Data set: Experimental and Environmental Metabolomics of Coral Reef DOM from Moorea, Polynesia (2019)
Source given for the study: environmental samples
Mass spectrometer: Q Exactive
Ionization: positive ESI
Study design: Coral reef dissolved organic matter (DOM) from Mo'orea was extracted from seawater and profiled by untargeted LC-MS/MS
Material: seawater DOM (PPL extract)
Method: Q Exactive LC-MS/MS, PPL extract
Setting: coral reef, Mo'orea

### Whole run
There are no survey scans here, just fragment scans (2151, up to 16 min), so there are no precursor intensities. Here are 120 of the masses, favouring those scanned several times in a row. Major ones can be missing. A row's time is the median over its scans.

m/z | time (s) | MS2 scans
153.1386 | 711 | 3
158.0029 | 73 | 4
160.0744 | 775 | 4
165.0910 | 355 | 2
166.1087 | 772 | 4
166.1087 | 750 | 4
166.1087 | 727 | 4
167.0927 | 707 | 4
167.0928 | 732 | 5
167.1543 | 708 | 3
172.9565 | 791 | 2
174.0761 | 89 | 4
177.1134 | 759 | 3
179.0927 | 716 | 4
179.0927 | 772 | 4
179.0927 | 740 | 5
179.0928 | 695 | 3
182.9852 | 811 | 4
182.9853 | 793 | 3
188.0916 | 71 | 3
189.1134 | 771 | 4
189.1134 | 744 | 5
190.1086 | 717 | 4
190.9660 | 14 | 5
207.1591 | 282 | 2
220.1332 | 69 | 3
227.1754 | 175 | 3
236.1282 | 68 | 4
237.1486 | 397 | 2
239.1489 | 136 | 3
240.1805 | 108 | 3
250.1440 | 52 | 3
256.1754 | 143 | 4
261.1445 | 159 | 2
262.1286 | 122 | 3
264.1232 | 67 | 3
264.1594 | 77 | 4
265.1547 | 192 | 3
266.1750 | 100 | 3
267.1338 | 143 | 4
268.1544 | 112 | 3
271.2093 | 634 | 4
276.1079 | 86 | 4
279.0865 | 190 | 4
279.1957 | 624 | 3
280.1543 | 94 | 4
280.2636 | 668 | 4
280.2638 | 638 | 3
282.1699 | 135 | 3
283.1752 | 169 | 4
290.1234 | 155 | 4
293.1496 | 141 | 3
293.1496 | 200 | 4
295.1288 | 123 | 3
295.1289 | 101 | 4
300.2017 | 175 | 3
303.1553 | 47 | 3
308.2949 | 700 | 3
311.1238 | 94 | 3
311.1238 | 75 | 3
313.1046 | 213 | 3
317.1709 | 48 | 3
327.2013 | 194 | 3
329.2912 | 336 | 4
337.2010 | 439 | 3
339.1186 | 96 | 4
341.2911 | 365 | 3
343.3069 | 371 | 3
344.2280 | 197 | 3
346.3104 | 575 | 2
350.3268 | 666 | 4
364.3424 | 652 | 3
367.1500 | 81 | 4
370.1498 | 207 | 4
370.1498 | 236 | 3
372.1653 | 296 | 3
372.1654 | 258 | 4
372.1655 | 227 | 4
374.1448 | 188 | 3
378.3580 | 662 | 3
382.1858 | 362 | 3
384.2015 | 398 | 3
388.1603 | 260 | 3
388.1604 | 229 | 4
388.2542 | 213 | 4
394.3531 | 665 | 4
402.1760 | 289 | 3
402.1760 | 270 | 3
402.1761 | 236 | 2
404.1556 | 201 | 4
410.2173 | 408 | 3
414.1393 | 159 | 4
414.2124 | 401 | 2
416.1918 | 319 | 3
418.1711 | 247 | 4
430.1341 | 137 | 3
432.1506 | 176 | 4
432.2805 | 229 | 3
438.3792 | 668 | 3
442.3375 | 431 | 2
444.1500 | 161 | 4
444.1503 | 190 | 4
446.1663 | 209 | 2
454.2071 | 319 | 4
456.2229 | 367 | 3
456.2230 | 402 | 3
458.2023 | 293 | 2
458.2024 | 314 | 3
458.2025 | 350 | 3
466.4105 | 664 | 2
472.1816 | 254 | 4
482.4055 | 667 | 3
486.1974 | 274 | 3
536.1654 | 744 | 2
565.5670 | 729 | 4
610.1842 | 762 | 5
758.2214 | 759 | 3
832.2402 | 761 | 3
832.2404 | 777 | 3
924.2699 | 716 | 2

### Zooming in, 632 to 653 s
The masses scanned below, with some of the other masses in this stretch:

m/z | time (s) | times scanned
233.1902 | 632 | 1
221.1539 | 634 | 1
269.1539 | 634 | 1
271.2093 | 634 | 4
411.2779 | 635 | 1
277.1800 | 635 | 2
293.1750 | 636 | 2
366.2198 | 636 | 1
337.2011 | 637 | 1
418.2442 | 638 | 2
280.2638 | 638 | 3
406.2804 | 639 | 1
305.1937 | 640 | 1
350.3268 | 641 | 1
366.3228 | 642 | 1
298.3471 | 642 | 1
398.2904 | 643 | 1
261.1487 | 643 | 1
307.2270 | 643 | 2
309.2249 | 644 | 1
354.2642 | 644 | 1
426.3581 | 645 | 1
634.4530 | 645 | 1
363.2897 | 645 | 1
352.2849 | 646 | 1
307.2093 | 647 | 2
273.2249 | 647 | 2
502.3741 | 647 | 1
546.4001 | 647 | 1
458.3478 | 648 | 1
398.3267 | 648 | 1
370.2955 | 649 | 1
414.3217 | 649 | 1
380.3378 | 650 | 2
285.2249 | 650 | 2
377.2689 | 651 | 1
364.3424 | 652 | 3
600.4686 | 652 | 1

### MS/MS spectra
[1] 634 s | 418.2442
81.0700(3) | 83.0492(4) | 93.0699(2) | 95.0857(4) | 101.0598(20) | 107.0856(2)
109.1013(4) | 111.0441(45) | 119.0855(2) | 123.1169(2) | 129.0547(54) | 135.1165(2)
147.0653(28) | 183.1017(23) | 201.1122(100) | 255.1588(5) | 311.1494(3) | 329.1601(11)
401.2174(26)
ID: Ion formula C20H36NO8+; adduct and structure open.
Peak assignments:
  m/z 101.0598 C5H9O2+
  m/z 111.0441 C6H7O2+
  m/z 129.0547 C6H9O3+
  m/z 147.0653 C6H11O4+
  m/z 183.1017 C10H15O3+
  m/z 201.1122 C10H17O4+
  m/z 255.1588 C14H23O4+
  m/z 329.1601 C16H25O7+ (loss of C4H11NO)
  m/z 401.2174 C20H33O8+ (loss of NH3)

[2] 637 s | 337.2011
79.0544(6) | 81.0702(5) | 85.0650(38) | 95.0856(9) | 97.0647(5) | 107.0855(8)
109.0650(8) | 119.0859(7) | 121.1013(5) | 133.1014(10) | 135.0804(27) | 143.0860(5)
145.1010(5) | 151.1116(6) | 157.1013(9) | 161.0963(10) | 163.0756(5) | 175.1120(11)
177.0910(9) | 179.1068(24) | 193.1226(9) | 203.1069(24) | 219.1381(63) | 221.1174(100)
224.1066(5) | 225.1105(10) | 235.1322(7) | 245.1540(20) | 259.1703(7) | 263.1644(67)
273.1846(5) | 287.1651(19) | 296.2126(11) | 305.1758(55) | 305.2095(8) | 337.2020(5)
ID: Ion formula probably C19H29O5+.
Peak assignments:
  m/z 79.0544 C6H7+
  m/z 81.0702 C6H9+
  m/z 85.0650 C5H9O+
  m/z 95.0856 C7H11+
  m/z 97.0647 C6H9O+
  m/z 107.0855 C8H11+
  m/z 109.0650 C7H9O+
  m/z 119.0859 C9H11+
  m/z 121.1013 C9H13+
  m/z 133.1014 C10H13+
  m/z 135.0804 C9H11O+
  m/z 143.0860 C11H11+
  m/z 145.1010 C11H13+
  m/z 151.1116 C10H15O+
  m/z 157.1013 C12H13+
  m/z 161.0963 C11H13O+
  m/z 163.0756 C10H11O2+
  m/z 175.1120 C12H15O+
  m/z 177.0910 C11H13O2+
  m/z 179.1068 C11H15O2+
  m/z 193.1226 C12H17O2+
  m/z 203.1069 C13H15O2+
  m/z 219.1381 C14H19O2+
  m/z 221.1174 C13H17O3+
  m/z 235.1322 C14H19O3+
  m/z 245.1540 C16H21O2+ (loss of C3H8O3)
  m/z 259.1703 C17H23O2+ (loss of C2H6O3)
  m/z 263.1644 C16H23O3+ (loss of C3H6O2)
  m/z 273.1846 C18H25O2+ (loss of CH2O2 + H2O)
  m/z 287.1651 C18H23O3+
  m/z 305.1758 C18H25O4+ (loss of CH4O)
  m/z 337.2020 C19H29O5+ precursor

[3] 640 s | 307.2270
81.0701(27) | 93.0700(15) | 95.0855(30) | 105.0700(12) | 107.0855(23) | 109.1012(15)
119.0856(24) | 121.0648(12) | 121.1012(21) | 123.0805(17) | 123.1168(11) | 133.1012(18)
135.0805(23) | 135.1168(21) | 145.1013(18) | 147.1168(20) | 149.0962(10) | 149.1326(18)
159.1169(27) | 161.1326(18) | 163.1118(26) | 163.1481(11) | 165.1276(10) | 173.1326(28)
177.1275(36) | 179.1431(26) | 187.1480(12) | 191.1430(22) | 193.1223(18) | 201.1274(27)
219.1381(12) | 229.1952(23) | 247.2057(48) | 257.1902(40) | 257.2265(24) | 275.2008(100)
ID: Ion formula C19H31O3+; adduct and structure open.
Peak assignments:
  m/z 81.0701 C6H9+
  m/z 93.0700 C7H9+
  m/z 95.0855 C7H11+
  m/z 105.0700 C8H9+
  m/z 107.0855 C8H11+
  m/z 109.1012 C8H13+
  m/z 119.0856 C9H11+
  m/z 121.0648 C8H9O+
  m/z 121.1012 C9H13+
  m/z 123.0805 C8H11O+
  m/z 123.1168 C9H15+
  m/z 133.1012 C10H13+
  m/z 135.0805 C9H11O+
  m/z 135.1168 C10H15+
  m/z 145.1013 C11H13+
  m/z 147.1168 C11H15+
  m/z 149.0962 C10H13O+
  m/z 149.1326 C11H17+
  m/z 159.1169 C12H15+
  m/z 161.1326 C12H17+
  m/z 163.1118 C11H15O+
  m/z 163.1481 C12H19+
  m/z 165.1276 C11H17O+
  m/z 173.1326 C13H17+
  m/z 177.1275 C12H17O+
  m/z 179.1431 C12H19O+
  m/z 187.1480 C14H19+
  m/z 191.1430 C13H19O+
  m/z 193.1223 C12H17O2+
  m/z 219.1381 C14H19O2+ (loss of C5H12O)
  m/z 229.1952 C17H25+ (loss of C2H6O3)
  m/z 247.2057 C17H27O+ (loss of C2H4O2)
  m/z 257.1902 C18H25O+
  m/z 275.2008 C18H27O2+ (loss of CH4O)

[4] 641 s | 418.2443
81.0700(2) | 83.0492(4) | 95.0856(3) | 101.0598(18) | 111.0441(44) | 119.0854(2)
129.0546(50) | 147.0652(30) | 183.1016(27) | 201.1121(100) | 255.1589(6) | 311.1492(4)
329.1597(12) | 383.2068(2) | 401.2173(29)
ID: Ion formula C20H36NO8+; adduct and structure open.
Peak assignments:
  m/z 83.0492 C5H7O+
  m/z 101.0598 C5H9O2+
  m/z 111.0441 C6H7O2+
  m/z 129.0546 C6H9O3+
  m/z 147.0652 C6H11O4+
  m/z 183.1016 C10H15O3+
  m/z 201.1121 C10H17O4+
  m/z 255.1589 C14H23O4+
  m/z 329.1597 C16H25O7+ (loss of C4H11NO)
  m/z 401.2173 C20H33O8+ (loss of NH3)

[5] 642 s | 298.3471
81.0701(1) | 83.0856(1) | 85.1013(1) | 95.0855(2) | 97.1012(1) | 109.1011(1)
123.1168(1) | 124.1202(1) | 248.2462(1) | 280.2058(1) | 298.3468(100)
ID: Ion formula probably C20H44N+.

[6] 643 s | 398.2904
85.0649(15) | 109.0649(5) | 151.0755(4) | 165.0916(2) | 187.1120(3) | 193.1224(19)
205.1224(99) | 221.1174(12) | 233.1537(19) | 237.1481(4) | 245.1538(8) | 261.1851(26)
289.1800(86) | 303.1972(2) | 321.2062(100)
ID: C22H40NO5+; most likely C22H36O5 as [M+NH4]+. No structure assigned.
Peak assignments:
  m/z 85.0649 C5H9O+
  m/z 109.0649 C7H9O+
  m/z 193.1224 C12H17O2+
  m/z 205.1224 C13H17O2+
  m/z 237.1481 C14H21O3+
  m/z 321.2062 C19H29O4+

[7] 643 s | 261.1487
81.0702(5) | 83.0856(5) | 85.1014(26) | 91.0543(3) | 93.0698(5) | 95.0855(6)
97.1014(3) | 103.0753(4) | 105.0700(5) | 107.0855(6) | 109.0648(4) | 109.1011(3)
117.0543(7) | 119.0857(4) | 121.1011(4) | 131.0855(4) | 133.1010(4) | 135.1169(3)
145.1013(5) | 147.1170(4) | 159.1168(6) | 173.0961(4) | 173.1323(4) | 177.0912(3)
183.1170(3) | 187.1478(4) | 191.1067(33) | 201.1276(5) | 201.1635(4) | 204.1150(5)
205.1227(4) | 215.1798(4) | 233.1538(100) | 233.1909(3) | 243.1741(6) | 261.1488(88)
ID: Ion formula C16H21O3+; adduct and structure open.
Peak assignments:
  m/z 81.0702 C6H9+
  m/z 83.0856 C6H11+
  m/z 85.1014 C6H13+
  m/z 93.0698 C7H9+
  m/z 95.0855 C7H11+
  m/z 105.0700 C8H9+
  m/z 107.0855 C8H11+
  m/z 109.0648 C7H9O+
  m/z 117.0543 C5H9O3+
  m/z 119.0857 C9H11+
  m/z 145.1013 C11H13+
  m/z 147.1170 C11H15+
  m/z 159.1168 C12H15+
  m/z 191.1067 C12H15O2+ (loss of C4H6O)
  m/z 201.1276 C14H17O+ (loss of C2H4O2)
  m/z 233.1538 C15H21O2+ (loss of CO)
  m/z 261.1488 C16H21O3+ precursor

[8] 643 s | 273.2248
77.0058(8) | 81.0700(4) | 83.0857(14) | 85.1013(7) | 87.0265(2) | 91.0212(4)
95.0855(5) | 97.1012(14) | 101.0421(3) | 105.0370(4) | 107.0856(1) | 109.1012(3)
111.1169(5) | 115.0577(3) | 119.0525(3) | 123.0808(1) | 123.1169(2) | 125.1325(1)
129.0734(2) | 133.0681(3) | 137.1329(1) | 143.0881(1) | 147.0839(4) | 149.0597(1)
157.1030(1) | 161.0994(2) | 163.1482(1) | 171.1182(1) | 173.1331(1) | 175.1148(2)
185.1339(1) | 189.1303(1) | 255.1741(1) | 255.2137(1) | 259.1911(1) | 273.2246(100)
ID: C16H33OS+; most likely C16H32OS as [M+H]+. No structure assigned.
Peak assignments:
  m/z 77.0058 C2H5OS+
  m/z 81.0700 C6H9+
  m/z 83.0857 C6H11+
  m/z 85.1013 C6H13+
  m/z 87.0265 C4H7S+
  m/z 91.0212 C3H7OS+
  m/z 95.0855 C7H11+
  m/z 97.1012 C7H13+
  m/z 101.0421 C5H9S+
  m/z 105.0370 C4H9OS+
  m/z 107.0856 C8H11+
  m/z 109.1012 C8H13+
  m/z 111.1169 C8H15+
  m/z 115.0577 C6H11S+
  m/z 119.0525 C5H11OS+
  m/z 123.1169 C9H15+
  m/z 125.1325 C9H17+
  m/z 129.0734 C7H13S+
  m/z 133.0681 C6H13OS+
  m/z 137.1329 C10H17+
  m/z 143.0881 C8H15S+
  m/z 147.0839 C7H15OS+
  m/z 161.0994 C8H17OS+
  m/z 175.1148 C9H19OS+ (loss of C7H14)
  m/z 189.1303 C10H21OS+ (loss of C6H12)
  m/z 255.2137 C16H31S+ (loss of H2O)
  m/z 273.2246 C16H33OS+ precursor

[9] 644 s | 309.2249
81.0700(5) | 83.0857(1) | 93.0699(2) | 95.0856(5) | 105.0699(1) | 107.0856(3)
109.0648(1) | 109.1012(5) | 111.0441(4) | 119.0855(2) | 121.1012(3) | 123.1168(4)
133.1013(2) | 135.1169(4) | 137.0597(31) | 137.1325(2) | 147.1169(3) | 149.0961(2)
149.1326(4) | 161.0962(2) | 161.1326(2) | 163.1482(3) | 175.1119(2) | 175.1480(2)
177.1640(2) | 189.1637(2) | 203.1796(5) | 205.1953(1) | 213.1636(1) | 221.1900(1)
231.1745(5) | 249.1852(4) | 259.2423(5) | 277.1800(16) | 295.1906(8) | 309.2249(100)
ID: Fragments with one fitting formula: 163.1482 C12H19+, 161.1326 C12H17+, 149.1326 C11H17+, 147.1169 C11H15+, 137.1325 C10H17+, 135.1169 C10H15+, 133.1013 C10H13+, 123.1168 C9H15+, 121.1012 C9H13+, 119.0855 C9H11+, 109.1012 C8H13+, 107.0856 C8H11+, 95.0856 C7H11+, 93.0699 C7H9+, 81.0700 C6H9+.

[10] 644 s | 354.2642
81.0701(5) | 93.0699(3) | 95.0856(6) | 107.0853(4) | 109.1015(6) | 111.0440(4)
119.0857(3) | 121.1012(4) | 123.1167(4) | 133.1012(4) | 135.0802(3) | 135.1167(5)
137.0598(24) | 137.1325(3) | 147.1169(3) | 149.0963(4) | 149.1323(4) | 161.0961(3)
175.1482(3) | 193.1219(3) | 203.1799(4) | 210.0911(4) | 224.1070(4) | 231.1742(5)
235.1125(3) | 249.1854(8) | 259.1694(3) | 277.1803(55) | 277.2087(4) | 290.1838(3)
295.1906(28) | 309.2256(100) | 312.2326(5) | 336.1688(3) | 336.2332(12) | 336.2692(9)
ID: Ion formula probably C20H36NO4+.

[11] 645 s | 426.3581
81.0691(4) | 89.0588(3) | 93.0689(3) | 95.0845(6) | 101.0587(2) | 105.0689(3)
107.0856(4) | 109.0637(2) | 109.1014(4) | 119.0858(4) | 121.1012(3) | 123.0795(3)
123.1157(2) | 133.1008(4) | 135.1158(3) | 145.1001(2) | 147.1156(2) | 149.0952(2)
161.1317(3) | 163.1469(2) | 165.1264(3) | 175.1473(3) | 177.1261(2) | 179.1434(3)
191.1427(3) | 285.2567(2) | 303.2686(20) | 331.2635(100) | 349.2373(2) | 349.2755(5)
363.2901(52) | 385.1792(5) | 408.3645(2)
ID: C25H48NO4+; most likely C25H44O4 as [M+NH4]+. No structure assigned.
Peak assignments:
  m/z 81.0691 C6H9+
  m/z 119.0858 C9H11+
  m/z 133.1008 C10H13+
  m/z 331.2635 C22H35O2+
  m/z 363.2901 C23H39O3+

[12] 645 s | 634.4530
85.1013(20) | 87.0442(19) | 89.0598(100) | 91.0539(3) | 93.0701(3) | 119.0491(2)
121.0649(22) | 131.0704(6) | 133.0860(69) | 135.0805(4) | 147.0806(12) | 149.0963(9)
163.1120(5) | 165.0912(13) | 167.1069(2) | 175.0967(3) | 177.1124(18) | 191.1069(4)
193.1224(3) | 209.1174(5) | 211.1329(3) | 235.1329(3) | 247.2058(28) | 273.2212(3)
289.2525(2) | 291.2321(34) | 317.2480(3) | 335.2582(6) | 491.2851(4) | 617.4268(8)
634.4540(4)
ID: Level 2: Nonoxynol-9 | C33H60O10 | [M+NH4]+ | CCCCCCCCCc1ccc(OCCOCCOCCOCCOCCOCCOCCOCCOCCO)cc1. Compound class: Phenol ethers.
Peak assignments:
  m/z 85.1013 C6H13+ from *CCCCCC
  m/z 87.0442 C4H7O2+
  m/z 89.0598 C4H9O2+ from *CCOCCO
  m/z 91.0539 C7H7+ benzyl/tropylium
  m/z 93.0701 C7H9+
  m/z 119.0491 C8H7O+
  m/z 121.0649 C8H9O+
  m/z 131.0704 C6H11O3+
  m/z 133.0860 C6H13O3+ from *CCOCCOCCO
  m/z 135.0805 C9H11O+
  m/z 147.0806 C10H11O+
  m/z 149.0963 C10H13O+
  m/z 163.1120 C11H15O+
  m/z 165.0912 C10H13O2+
  m/z 175.0967 C8H15O4+
  m/z 177.1124 C8H17O4+ from *CCOCCOCCOCCO
  m/z 191.1069 C12H15O2+
  m/z 193.1224 C12H17O2+
  m/z 209.1174 C12H17O3+
  m/z 211.1329 C12H19O3+
  m/z 247.2058 C17H27O+ from *CCOc1ccc(CCCCCCCCC)cc1
  m/z 273.2212 C19H29O+
  m/z 291.2321 C19H31O2+ from *CCOCCOc1ccc(CCCCCCCCC)cc1
  m/z 335.2582 C21H35O3+ from *CCOCCOCCOc1ccc(CCCCCCCCC)cc1
  m/z 491.2851 C24H43O10+ from *c1ccc(OCCOCCOCCOCCOCCOCCOCCOCCOCCO)cc1
  m/z 617.4268 C33H61O10+ (loss of NH3)
  m/z 634.4540 C33H64NO10+ precursor

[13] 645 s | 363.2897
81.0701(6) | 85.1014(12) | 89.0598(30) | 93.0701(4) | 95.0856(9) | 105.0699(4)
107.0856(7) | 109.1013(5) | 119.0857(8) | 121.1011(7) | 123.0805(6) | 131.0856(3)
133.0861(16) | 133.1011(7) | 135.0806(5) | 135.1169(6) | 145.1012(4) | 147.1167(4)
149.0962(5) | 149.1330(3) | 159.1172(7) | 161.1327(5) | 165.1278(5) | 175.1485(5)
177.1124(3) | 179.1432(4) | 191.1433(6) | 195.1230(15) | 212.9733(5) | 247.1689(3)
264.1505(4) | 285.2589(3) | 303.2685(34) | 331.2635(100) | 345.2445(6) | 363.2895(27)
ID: Ion formula C23H39O3+; adduct and structure open.
Peak assignments:
  m/z 81.0701 C6H9+
  m/z 85.1014 C6H13+
  m/z 93.0701 C7H9+
  m/z 95.0856 C7H11+
  m/z 107.0856 C8H11+
  m/z 109.1013 C8H13+
  m/z 119.0857 C9H11+
  m/z 121.1011 C9H13+
  m/z 123.0805 C8H11O+
  m/z 133.1011 C10H13+
  m/z 135.0806 C9H11O+
  m/z 135.1169 C10H15+
  m/z 145.1012 C11H13+
  m/z 149.0962 C10H13O+
  m/z 159.1172 C12H15+
  m/z 161.1327 C12H17+
  m/z 165.1278 C11H17O+
  m/z 175.1485 C13H19+
  m/z 179.1432 C12H19O+
  m/z 191.1433 C13H19O+
  m/z 303.2685 C21H35O+ (loss of C2H4O2)
  m/z 331.2635 C22H35O2+ (loss of CH4O)
  m/z 363.2895 C23H39O3+ precursor

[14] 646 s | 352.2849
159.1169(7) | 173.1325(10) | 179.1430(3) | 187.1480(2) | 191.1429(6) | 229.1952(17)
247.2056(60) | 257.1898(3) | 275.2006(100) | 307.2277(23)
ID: Ion formula C21H38NO3+; adduct and structure open.
Peak assignments:
  m/z 159.1169 C12H15+
  m/z 173.1325 C13H17+
  m/z 191.1429 C13H19O+
  m/z 247.2056 C17H27O+
  m/z 275.2006 C18H27O2+
  m/z 307.2277 C19H31O3+ (loss of C2H7N)

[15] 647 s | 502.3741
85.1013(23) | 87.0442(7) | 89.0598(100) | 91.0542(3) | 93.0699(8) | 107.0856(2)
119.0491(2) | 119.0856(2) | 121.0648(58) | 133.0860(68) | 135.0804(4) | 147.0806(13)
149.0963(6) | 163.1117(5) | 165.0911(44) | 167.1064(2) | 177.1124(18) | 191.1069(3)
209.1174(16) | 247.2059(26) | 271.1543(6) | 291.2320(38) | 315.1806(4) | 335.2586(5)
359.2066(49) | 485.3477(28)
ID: C27H52NO7+; most likely C27H48O7 as [M+NH4]+. No structure assigned. Likely class: Benzene and substituted derivatives.
Peak assignments:
  m/z 85.1013 C6H13+
  m/z 87.0442 C4H7O2+
  m/z 93.0699 C7H9+
  m/z 121.0648 C8H9O+
  m/z 135.0804 C9H11O+
  m/z 147.0806 C10H11O+
  m/z 149.0963 C10H13O+
  m/z 163.1117 C11H15O+
  m/z 165.0911 C10H13O2+
  m/z 209.1174 C12H17O3+
  m/z 247.2059 C17H27O+
  m/z 271.1543 C14H23O5+
  m/z 359.2066 C18H31O7+
  m/z 485.3477 C27H49O7+ (loss of NH3)
Chance of each structure for C27H48O7 [M+NH4]+:
  CCCCCCC(C)(C)c1ccc(OCCOCCOCCOCCOCCOCCO)cc1: 0.21
  CCCCCCCCCc1ccc(OCCOCCOCCOCCOCCOCCO)cc1: 0.14
  something else: 0.65

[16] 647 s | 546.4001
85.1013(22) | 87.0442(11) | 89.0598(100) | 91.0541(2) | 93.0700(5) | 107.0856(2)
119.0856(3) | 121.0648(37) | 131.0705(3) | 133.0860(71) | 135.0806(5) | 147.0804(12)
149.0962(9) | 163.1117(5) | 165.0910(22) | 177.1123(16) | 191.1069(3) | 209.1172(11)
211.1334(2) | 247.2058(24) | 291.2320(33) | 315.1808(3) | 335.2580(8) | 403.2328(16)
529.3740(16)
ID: [M+NH4]+ of C29H52O8; a weak lead is CCCCCCCCCc1ccc(OCCOCCOCCOCCOCCOCCOCCO)cc1 or something close to it. Likely class: Benzene and substituted derivatives.
Peak assignments:
  m/z 85.1013 C6H13+
  m/z 87.0442 C4H7O2+
  m/z 93.0700 C7H9+
  m/z 121.0648 C8H9O+
  m/z 135.0806 C9H11O+
  m/z 147.0804 C10H11O+
  m/z 149.0962 C10H13O+
  m/z 163.1117 C11H15O+
  m/z 165.0910 C10H13O2+
  m/z 209.1172 C12H17O3+
  m/z 247.2058 C17H27O+
  m/z 291.2320 C19H31O2+
  m/z 403.2328 C20H35O8+
  m/z 529.3740 C29H53O8+ (loss of NH3)
Chance of each structure for C29H52O8 [M+NH4]+:
  CCCCCCCCCc1ccc(OCCOCCOCCOCCOCCOCCOCCO)cc1: 0.22
  CCCCCCC(C)(C)c1ccc(OCCOCCOCCOCCOCCOCCOCCO)cc1: 0.18
  something else: 0.60

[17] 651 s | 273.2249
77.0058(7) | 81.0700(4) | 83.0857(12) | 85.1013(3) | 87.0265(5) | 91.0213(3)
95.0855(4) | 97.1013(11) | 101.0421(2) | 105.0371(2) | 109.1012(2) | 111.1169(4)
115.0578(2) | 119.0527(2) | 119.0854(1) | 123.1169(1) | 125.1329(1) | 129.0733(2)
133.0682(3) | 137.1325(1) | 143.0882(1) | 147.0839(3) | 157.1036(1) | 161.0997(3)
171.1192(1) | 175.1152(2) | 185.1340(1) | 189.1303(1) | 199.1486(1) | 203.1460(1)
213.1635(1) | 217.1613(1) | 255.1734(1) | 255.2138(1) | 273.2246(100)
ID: C16H33OS+; most likely C16H32OS as [M+H]+. No structure assigned.
Peak assignments:
  m/z 77.0058 C2H5OS+
  m/z 81.0700 C6H9+
  m/z 83.0857 C6H11+
  m/z 85.1013 C6H13+
  m/z 87.0265 C4H7S+
  m/z 91.0213 C3H7OS+
  m/z 95.0855 C7H11+
  m/z 97.1013 C7H13+
  m/z 101.0421 C5H9S+
  m/z 105.0371 C4H9OS+
  m/z 109.1012 C8H13+
  m/z 111.1169 C8H15+
  m/z 115.0578 C6H11S+
  m/z 119.0527 C5H11OS+
  m/z 123.1169 C9H15+
  m/z 125.1329 C9H17+
  m/z 129.0733 C7H13S+
  m/z 133.0682 C6H13OS+
  m/z 137.1325 C10H17+
  m/z 143.0882 C8H15S+
  m/z 147.0839 C7H15OS+
  m/z 161.0997 C8H17OS+
  m/z 175.1152 C9H19OS+ (loss of C7H14)
  m/z 189.1303 C10H21OS+ (loss of C6H12)
  m/z 203.1460 C11H23OS+ (loss of C5H10)
  m/z 217.1613 C12H25OS+ (loss of C4H8)
  m/z 255.2138 C16H31S+ (loss of H2O)
  m/z 273.2246 C16H33OS+ precursor

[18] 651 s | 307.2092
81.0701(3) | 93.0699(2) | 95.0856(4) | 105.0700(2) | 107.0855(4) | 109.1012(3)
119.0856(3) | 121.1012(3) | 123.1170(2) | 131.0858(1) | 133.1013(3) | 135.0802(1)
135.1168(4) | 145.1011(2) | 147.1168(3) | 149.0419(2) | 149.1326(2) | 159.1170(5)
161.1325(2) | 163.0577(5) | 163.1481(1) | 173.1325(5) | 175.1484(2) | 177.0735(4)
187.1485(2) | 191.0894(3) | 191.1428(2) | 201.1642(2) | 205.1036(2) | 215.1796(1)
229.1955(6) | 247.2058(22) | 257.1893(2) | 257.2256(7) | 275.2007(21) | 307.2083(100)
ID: Fragments with one fitting formula: 173.1325 C13H17+, 163.1481 C12H19+, 161.1325 C12H17+, 159.1170 C12H15+, 149.1326 C11H17+, 147.1168 C11H15+, 145.1011 C11H13+, 135.1168 C10H15+, 135.0802 C9H11O+, 133.1013 C10H13+, 131.0858 C10H11+, 123.1170 C9H15+, 121.1012 C9H13+, 119.0856 C9H11+, 109.1012 C8H13+, 107.0855 C8H11+, 105.0700 C8H9+, 95.0856 C7H11+, 93.0699 C7H9+, 81.0701 C6H9+.

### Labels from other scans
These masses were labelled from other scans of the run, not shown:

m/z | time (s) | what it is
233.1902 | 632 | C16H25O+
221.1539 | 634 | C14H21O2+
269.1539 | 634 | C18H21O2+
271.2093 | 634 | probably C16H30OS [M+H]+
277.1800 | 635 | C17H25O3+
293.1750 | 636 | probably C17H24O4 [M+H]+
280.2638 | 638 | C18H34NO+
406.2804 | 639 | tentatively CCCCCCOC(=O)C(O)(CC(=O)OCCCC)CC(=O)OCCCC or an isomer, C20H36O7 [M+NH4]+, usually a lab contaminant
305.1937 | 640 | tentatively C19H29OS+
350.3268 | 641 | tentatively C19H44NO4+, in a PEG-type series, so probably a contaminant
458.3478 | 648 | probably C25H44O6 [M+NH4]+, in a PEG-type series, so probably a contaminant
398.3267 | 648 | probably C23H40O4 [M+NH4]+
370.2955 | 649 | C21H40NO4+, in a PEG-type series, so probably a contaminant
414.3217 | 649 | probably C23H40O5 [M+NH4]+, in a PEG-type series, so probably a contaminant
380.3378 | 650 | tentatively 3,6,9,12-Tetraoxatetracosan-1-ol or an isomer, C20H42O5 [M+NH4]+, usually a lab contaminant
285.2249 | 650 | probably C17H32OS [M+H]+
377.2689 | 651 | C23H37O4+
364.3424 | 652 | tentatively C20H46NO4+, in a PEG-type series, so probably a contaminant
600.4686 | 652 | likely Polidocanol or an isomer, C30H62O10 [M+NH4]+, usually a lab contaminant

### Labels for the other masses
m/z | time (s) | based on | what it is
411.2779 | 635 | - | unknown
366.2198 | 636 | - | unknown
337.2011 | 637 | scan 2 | tentatively C19H29O5+
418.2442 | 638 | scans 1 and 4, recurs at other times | C20H36NO8+ (perhaps background, or a peak's tail)
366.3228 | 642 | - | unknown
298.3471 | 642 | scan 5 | tentatively C20H44N+
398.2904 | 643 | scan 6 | probably C22H36O5 [M+NH4]+
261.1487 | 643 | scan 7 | C16H21O3+
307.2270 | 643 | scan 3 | C19H31O3+
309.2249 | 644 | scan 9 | unknown
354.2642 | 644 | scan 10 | tentatively C20H36NO4+
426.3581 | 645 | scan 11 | probably C25H44O4 [M+NH4]+
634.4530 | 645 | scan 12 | putatively Nonoxynol-9, C33H60O10 [M+NH4]+, usually a lab contaminant
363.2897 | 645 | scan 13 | C23H39O3+
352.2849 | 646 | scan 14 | C21H38NO3+
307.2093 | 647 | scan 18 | unknown
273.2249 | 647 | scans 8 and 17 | probably C16H32OS [M+H]+
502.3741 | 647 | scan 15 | probably C27H48O7 [M+NH4]+, in a PEG-type series, so probably a contaminant
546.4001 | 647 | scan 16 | tentatively CCCCCCCCCc1ccc(OCCOCCOCCOCCOCCOCCOCCO)cc1 or an isomer, C29H52O8 [M+NH4]+, usually a lab contaminant